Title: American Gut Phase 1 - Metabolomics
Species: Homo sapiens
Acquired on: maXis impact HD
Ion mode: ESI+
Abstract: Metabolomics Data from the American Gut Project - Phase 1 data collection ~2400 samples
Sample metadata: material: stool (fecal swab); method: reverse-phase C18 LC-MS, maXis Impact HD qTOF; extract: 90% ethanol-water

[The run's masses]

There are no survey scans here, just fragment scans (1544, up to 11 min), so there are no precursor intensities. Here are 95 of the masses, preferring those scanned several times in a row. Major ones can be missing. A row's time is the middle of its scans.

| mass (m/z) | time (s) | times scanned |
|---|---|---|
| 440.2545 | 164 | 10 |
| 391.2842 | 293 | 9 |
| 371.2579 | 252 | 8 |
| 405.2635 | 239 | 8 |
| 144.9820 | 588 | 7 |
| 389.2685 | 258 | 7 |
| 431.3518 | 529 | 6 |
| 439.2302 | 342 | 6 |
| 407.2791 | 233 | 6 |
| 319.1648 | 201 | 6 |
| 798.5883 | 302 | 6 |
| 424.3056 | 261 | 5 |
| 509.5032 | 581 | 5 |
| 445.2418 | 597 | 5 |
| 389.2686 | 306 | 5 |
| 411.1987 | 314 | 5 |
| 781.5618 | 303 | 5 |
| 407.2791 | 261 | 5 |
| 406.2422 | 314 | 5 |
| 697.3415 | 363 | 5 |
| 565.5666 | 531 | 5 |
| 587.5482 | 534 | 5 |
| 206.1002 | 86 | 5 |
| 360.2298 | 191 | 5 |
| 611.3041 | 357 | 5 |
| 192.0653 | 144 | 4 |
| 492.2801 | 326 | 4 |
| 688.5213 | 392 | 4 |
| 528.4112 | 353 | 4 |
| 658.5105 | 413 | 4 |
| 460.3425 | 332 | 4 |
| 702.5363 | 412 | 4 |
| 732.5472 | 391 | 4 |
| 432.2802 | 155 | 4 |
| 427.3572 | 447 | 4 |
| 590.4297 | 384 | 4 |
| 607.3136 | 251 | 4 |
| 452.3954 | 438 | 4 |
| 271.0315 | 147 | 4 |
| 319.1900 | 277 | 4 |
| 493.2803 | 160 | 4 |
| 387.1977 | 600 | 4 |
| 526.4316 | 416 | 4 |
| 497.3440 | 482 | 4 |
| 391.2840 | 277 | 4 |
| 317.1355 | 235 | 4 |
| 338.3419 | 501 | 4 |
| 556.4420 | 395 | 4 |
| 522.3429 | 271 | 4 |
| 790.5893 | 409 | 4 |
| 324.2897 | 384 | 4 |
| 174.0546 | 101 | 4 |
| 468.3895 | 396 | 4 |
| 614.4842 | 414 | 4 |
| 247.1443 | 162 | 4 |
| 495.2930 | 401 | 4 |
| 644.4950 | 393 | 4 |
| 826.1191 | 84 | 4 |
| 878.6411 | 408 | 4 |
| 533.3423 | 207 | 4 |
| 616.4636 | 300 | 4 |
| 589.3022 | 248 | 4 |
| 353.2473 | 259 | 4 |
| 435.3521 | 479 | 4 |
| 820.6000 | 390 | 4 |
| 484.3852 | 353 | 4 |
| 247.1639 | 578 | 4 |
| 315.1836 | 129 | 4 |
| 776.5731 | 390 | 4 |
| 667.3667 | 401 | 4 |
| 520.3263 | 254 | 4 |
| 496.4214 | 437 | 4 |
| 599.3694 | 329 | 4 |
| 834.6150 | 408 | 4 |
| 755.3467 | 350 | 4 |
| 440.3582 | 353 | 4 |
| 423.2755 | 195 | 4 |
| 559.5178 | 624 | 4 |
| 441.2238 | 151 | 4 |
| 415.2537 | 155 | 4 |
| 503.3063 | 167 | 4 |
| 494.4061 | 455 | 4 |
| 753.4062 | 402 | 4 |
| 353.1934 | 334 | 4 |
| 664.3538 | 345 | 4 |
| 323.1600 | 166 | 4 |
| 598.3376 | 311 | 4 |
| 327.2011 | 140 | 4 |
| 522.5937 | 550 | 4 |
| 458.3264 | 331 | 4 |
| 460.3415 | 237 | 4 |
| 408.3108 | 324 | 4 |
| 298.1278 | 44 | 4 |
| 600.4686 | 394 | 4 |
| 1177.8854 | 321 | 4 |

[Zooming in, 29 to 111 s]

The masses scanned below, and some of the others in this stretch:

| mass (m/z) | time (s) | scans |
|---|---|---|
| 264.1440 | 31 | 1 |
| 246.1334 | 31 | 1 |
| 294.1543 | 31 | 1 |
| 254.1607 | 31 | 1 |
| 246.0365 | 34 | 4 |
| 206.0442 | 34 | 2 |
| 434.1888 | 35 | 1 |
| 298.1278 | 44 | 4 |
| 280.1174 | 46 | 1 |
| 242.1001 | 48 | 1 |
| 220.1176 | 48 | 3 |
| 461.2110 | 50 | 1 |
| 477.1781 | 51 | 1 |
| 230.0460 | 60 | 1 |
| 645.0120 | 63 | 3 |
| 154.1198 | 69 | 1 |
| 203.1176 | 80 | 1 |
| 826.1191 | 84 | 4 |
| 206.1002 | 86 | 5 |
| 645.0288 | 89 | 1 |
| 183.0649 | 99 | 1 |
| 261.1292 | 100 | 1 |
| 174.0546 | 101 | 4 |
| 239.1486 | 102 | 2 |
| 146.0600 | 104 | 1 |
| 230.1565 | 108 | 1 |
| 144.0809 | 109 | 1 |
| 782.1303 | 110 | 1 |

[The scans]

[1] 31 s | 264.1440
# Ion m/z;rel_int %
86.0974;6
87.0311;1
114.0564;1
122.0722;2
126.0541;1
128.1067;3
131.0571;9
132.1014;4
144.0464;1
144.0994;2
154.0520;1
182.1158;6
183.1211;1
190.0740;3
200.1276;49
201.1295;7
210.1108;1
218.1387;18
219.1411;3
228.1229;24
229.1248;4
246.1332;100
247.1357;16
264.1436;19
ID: Level 3: related to the [M+H]+ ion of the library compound, CC(C)CC(NC(C=O)C(O)C(O)C(O)CO)C(=O)O, with -CH2O (-30.0106 Da). Formula C11H21NO6, [M+H]+. The link is tentative.
Assigned peaks:
  m/z 264.1436 C11H22NO6+ (precursor)
  m/z 246.1332 C11H20NO5+ (H2O lost)
  m/z 228.1229 C11H18NO4+ (2 H2O lost)
  m/z 218.1387 C10H20NO4+ (CH2O2 lost)
  m/z 200.1276 C10H18NO3+ (CH2O2 + H2O lost)
  m/z 132.1014 C6H14NO2+
  m/z 128.1067 C7H14NO+
  m/z 126.0541 C6H8NO2+
  m/z 86.0974 C5H12N+

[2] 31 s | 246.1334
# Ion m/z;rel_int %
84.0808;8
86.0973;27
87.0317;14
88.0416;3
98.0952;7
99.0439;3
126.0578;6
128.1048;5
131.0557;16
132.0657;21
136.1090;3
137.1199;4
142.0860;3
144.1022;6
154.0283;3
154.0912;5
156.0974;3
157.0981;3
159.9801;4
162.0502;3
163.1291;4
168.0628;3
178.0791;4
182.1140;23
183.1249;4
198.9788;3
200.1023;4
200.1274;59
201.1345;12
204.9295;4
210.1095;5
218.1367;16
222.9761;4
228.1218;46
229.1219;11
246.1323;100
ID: Elutes with scan 1, and the two masses fit one molecule, C11H21NO6, as [M+H]+ there and [M+H-H2O]+ here. That would make the ion C11H20NO5+.
Assigned peaks:
  m/z 246.1323 C11H20NO5+ (precursor)
  m/z 228.1218 C11H18NO4+ (H2O lost)
  m/z 200.1274 C10H18NO3+ (CH2O2 lost)
  m/z 144.1022 C7H14NO2+
  m/z 142.0860 C7H12NO2+
  m/z 132.0657 C5H10NO3+
  m/z 99.0439 C5H7O2+
  m/z 86.0973 C5H12N+
  m/z 84.0808 C5H10N+

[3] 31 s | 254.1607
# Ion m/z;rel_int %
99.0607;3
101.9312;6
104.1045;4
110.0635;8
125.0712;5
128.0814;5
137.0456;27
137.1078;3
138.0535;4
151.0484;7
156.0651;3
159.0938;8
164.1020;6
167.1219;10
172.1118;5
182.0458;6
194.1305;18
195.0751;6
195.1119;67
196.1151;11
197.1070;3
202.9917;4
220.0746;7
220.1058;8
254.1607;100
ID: Best ion formula, uncertain: C11H20N5O2+. A better scan would help confirm this. (p = 0.70).
Assigned peaks:
  m/z 254.1607 C11H20N5O2+ (precursor)
  m/z 137.1078 C8H13N2+
  m/z 137.0456 C5H5N4O+
  m/z 128.0814 C5H10N3O+
  m/z 125.0712 C6H9N2O+
Ranked candidates for C11H19N5O2 [M+H]+:
  Verpacamide A, NC(N)=NCCCC1NC(=O)C2CCCN2C1=O: 0.25
  other: 0.75

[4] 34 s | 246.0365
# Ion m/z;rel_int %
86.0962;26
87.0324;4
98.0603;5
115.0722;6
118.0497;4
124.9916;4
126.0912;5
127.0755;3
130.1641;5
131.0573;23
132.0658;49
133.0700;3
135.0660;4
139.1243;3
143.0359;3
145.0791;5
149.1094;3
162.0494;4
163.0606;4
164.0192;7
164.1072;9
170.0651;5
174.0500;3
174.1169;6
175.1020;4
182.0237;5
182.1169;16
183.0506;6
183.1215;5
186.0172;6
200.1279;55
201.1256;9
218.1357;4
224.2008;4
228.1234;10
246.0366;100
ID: Best ion formula, uncertain: C10H9NNaO5+. This ion alone may not settle the call.

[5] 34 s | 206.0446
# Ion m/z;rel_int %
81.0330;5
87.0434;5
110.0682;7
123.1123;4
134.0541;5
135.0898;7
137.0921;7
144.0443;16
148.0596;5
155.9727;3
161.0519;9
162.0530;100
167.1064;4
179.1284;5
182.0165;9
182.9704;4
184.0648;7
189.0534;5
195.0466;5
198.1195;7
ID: Best ion formula, uncertain: C10H8NO4+.

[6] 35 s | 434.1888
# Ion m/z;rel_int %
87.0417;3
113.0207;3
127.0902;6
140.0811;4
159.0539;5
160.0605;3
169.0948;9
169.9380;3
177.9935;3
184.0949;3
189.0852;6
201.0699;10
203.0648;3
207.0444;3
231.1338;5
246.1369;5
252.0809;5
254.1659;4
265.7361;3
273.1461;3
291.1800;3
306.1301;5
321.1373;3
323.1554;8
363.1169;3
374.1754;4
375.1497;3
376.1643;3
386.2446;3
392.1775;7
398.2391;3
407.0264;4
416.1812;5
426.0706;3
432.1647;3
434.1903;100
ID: Losses from the precursor: C2H2O to 392.1775. Fragments with one fitting formula: 140.0811 C6H10N3O+.

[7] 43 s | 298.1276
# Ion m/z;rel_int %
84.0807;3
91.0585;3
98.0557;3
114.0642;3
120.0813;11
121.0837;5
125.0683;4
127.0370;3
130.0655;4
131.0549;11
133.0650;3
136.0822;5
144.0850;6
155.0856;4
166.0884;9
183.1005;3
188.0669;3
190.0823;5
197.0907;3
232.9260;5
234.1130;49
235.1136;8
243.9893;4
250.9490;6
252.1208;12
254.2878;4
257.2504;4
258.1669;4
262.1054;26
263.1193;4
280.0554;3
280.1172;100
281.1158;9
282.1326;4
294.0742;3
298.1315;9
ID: Ion formula C14H20NO6+; adduct and structure open. A better scan would help confirm this. (p = 0.95).
Assigned peaks:
  m/z 298.1315 C14H20NO6+ (precursor)
  m/z 280.1172 C14H18NO5+ (H2O lost)
  m/z 234.1130 C13H16NO3+ (CH2O2 + H2O lost)
  m/z 155.0856 C12H11+
  m/z 130.0655 C9H8N+
  m/z 120.0813 C8H10N+

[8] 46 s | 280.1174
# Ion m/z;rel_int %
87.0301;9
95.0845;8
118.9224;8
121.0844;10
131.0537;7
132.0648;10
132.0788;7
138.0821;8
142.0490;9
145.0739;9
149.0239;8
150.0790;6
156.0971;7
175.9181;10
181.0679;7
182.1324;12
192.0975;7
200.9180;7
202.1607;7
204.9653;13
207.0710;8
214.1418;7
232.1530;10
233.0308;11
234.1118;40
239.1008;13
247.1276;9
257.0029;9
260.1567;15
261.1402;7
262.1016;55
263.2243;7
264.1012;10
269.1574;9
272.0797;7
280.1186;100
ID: Best ion formula, uncertain: C14H18NO5+.

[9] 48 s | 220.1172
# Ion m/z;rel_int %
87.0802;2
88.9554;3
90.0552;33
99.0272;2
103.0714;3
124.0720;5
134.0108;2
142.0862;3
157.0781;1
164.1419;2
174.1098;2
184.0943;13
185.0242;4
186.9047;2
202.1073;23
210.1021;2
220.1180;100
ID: [M+H]+ of C9H17NO5, probably pantothenic acid, CC(C)(CO)C(O)C(=O)NCCC(=O)O. A better scan would help confirm this. (p = 0.86).
Assigned peaks:
  m/z 220.1180 C9H18NO5+ (precursor)
  m/z 202.1073 C9H16NO4+ (H2O lost)
  m/z 142.0862 C7H12NO2+ (C2H6O3 lost)
  m/z 90.0552 C3H8NO2+
  m/z 87.0802 C5H11O+
Ranked candidates for C9H17NO5 [M+H]+:
  pantothenic acid, CC(C)(CO)C(O)C(=O)NCCC(=O)O: 0.86
  other: 0.14

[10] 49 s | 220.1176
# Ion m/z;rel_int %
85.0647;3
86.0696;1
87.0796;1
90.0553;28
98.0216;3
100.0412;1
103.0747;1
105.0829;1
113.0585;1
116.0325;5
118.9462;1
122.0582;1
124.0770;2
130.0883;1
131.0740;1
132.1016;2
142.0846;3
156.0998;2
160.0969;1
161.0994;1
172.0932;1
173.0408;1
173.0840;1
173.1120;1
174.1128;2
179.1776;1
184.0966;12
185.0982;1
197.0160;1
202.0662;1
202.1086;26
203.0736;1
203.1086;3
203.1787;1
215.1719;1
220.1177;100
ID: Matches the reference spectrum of pantothenic acid. Formula C9H17NO5, ion [M+H]+, structure CC(C)(CO)C(O)C(=O)NCCC(=O)O.
Assigned peaks:
  m/z 220.1177 C9H18NO5+ (precursor)
  m/z 202.1086 C9H16NO4+ (H2O lost)
  m/z 184.0966 C9H14NO3+ (2 H2O lost)
  m/z 174.1128 C8H16NO3+ (CH2O2 lost)
  m/z 160.0969 C7H14NO3+ (piece *CNC(=O)C(O)C(C)(C)CO)
  m/z 103.0747 C5H11O2+ (piece *C(O)C(C)(C)CO)
  m/z 90.0553 C3H8NO2+
  m/z 87.0796 C5H11O+
  m/z 85.0647 C5H9O+

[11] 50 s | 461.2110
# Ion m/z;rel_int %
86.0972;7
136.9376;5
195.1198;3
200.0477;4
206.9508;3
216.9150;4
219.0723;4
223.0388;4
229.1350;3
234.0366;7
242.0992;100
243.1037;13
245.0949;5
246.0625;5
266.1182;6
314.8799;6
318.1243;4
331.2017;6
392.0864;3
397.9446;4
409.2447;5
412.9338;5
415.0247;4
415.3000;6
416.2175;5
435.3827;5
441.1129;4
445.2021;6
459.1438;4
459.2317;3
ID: Comes out with scan 9, and the two masses fit one molecule, C9H17NO5, as [M+H]+ there and [2M+Na]+ here. That would make the ion C18H34N2NaO10+.
Assigned peaks:
  m/z 242.0992 C9H17NNaO5+
  m/z 86.0972 C5H12N+

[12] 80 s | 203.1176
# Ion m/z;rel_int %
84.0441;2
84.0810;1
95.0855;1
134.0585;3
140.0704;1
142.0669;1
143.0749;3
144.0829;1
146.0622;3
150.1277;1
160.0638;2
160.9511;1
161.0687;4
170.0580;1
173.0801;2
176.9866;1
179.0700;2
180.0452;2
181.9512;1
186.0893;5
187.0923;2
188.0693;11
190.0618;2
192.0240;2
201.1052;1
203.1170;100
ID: Best ion formula, uncertain: C12H15N2O+.

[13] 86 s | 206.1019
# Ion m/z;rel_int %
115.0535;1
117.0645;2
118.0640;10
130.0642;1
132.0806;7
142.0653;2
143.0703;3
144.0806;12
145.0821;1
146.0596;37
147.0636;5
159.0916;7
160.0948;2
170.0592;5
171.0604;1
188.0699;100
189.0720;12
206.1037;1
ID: Best ion formula, uncertain: C8H16NO5+. The call may need more than this one scan. Much of the strong signal is not assigned to this ion.

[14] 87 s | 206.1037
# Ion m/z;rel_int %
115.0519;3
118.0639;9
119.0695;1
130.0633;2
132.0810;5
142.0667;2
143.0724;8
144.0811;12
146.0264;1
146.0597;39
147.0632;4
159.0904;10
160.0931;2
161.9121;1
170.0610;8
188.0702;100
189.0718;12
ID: Fragments with one fitting formula: 144.0811 C10H10N+.

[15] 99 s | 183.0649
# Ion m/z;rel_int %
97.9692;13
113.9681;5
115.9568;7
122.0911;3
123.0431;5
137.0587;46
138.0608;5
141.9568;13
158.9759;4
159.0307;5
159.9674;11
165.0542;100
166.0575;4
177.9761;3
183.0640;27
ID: Best ion formula, uncertain: C9H11O4+. A better scan would help confirm this. (p = 0.90).
Assigned peaks:
  m/z 183.0640 C9H11O4+ (precursor)
  m/z 165.0542 C9H9O3+ (H2O lost)
Ranked candidates for C9H10O4 [M+H]+:
  3,5-Dihydroxyphenylpropionoic acid, O=C(O)CCc1cc(O)cc(O)c1: 0.32
  Dihydrocaffeic acid, O=C(O)CCc1ccc(O)c(O)c1: 0.10
  other: 0.58

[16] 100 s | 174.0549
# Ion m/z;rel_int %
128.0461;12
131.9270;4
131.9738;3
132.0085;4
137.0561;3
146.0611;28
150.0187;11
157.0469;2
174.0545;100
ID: Ion formula C10H8NO2+; adduct and structure open. A better scan would help confirm this.

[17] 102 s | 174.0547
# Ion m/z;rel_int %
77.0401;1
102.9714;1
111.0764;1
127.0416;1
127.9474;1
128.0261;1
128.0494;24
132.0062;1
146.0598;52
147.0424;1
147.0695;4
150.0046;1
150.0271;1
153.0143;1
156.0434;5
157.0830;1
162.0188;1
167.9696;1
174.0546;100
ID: Likely formula C10H7NO2 ([M+H]+, ion C10H8NO2+). A better scan would help confirm this. (p = 0.78).
Assigned peaks:
  m/z 174.0546 C10H8NO2+ (precursor)
  m/z 146.0598 C9H8NO+ (CO lost)
  m/z 128.0494 C9H6N+ (CH2O2 lost)
Ranked candidates for C10H7NO2 [M+H]+:
  Quinoline-3-carboxylic acid, O=C(O)c1cnc2ccccc2c1: 0.13
  2-quinolinecarboxylic acid, O=C(O)c1ccc2ccccc2n1: 0.04
  other: 0.83

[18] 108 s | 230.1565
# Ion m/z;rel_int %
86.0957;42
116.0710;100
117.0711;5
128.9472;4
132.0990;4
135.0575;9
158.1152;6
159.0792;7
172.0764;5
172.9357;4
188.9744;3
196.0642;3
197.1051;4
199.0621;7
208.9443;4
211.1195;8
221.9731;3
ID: Best ion formula, uncertain: C11H21N2O3+. The selected precursor is its M+1 isotope peak. (p = 0.70)

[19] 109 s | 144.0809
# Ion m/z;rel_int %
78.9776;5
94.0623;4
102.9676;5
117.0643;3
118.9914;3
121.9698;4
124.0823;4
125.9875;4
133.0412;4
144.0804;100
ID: Best ion formula, uncertain: C10H10N+. A better scan would help confirm this.

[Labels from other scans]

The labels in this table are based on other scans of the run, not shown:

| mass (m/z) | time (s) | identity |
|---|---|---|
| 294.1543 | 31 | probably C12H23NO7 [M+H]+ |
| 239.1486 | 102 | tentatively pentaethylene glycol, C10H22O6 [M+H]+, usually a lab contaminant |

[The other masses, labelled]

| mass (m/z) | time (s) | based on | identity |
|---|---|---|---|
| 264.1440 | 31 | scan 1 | probably C11H21NO6 [M+H]+ |
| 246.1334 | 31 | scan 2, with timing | probably [M+H-H2O]+ of the molecule that gives 264.1440 (C11H21NO6) |
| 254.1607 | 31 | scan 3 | tentatively C11H20N5O2+ |
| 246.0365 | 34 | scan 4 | tentatively C10H9NNaO5+ |
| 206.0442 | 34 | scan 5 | tentatively C10H8NO4+ |
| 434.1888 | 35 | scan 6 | unknown |
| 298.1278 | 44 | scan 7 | probably C14H20NO6+ |
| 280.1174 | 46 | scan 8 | tentatively C14H18NO5+ |
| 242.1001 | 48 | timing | probably [M+Na]+ of the molecule that gives 220.1176 (likely pantothenic acid) |
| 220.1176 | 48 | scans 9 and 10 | likely pantothenic acid, C9H17NO5 [M+H]+ |
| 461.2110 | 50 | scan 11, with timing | probably [2M+Na]+ of the molecule that gives 220.1176 (likely pantothenic acid) |
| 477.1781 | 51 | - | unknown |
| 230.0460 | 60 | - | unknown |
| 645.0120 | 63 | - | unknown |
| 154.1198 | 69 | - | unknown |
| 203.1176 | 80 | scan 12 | tentatively C12H15N2O+ |
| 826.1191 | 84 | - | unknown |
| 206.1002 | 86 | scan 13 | tentatively C8H16NO5+ (the spectrum may be mixed) |
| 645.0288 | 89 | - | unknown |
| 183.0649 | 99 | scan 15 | tentatively C9H11O4+ |
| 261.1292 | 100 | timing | probably [M+Na]+ of the molecule that gives 239.1486 (tentatively pentaethylene glycol), usually a lab contaminant |
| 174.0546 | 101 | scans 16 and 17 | probably C10H7NO2 [M+H]+ |
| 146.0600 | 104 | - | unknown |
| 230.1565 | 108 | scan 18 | perhaps an isotope peak of C11H21N2O3+ |
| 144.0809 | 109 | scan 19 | tentatively C10H10N+ |
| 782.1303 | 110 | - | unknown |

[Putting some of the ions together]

- At 31 s, 2 masses probably come from one molecule, C11H21NO6: 264.1440 [M+H]+ and 246.1334 [M+H-H2O]+.
- At 48 s, 3 masses probably come from one molecule, likely pantothenic acid (C9H17NO5): 220.1176 [M+H]+, 242.1001 [M+Na]+ and 461.2110 [2M+Na]+.
- At 102 s, 2 masses probably come from one molecule, tentatively pentaethylene glycol (C10H22O6), usually a lab contaminant: 239.1486 [M+H]+ and 261.1292 [M+Na]+.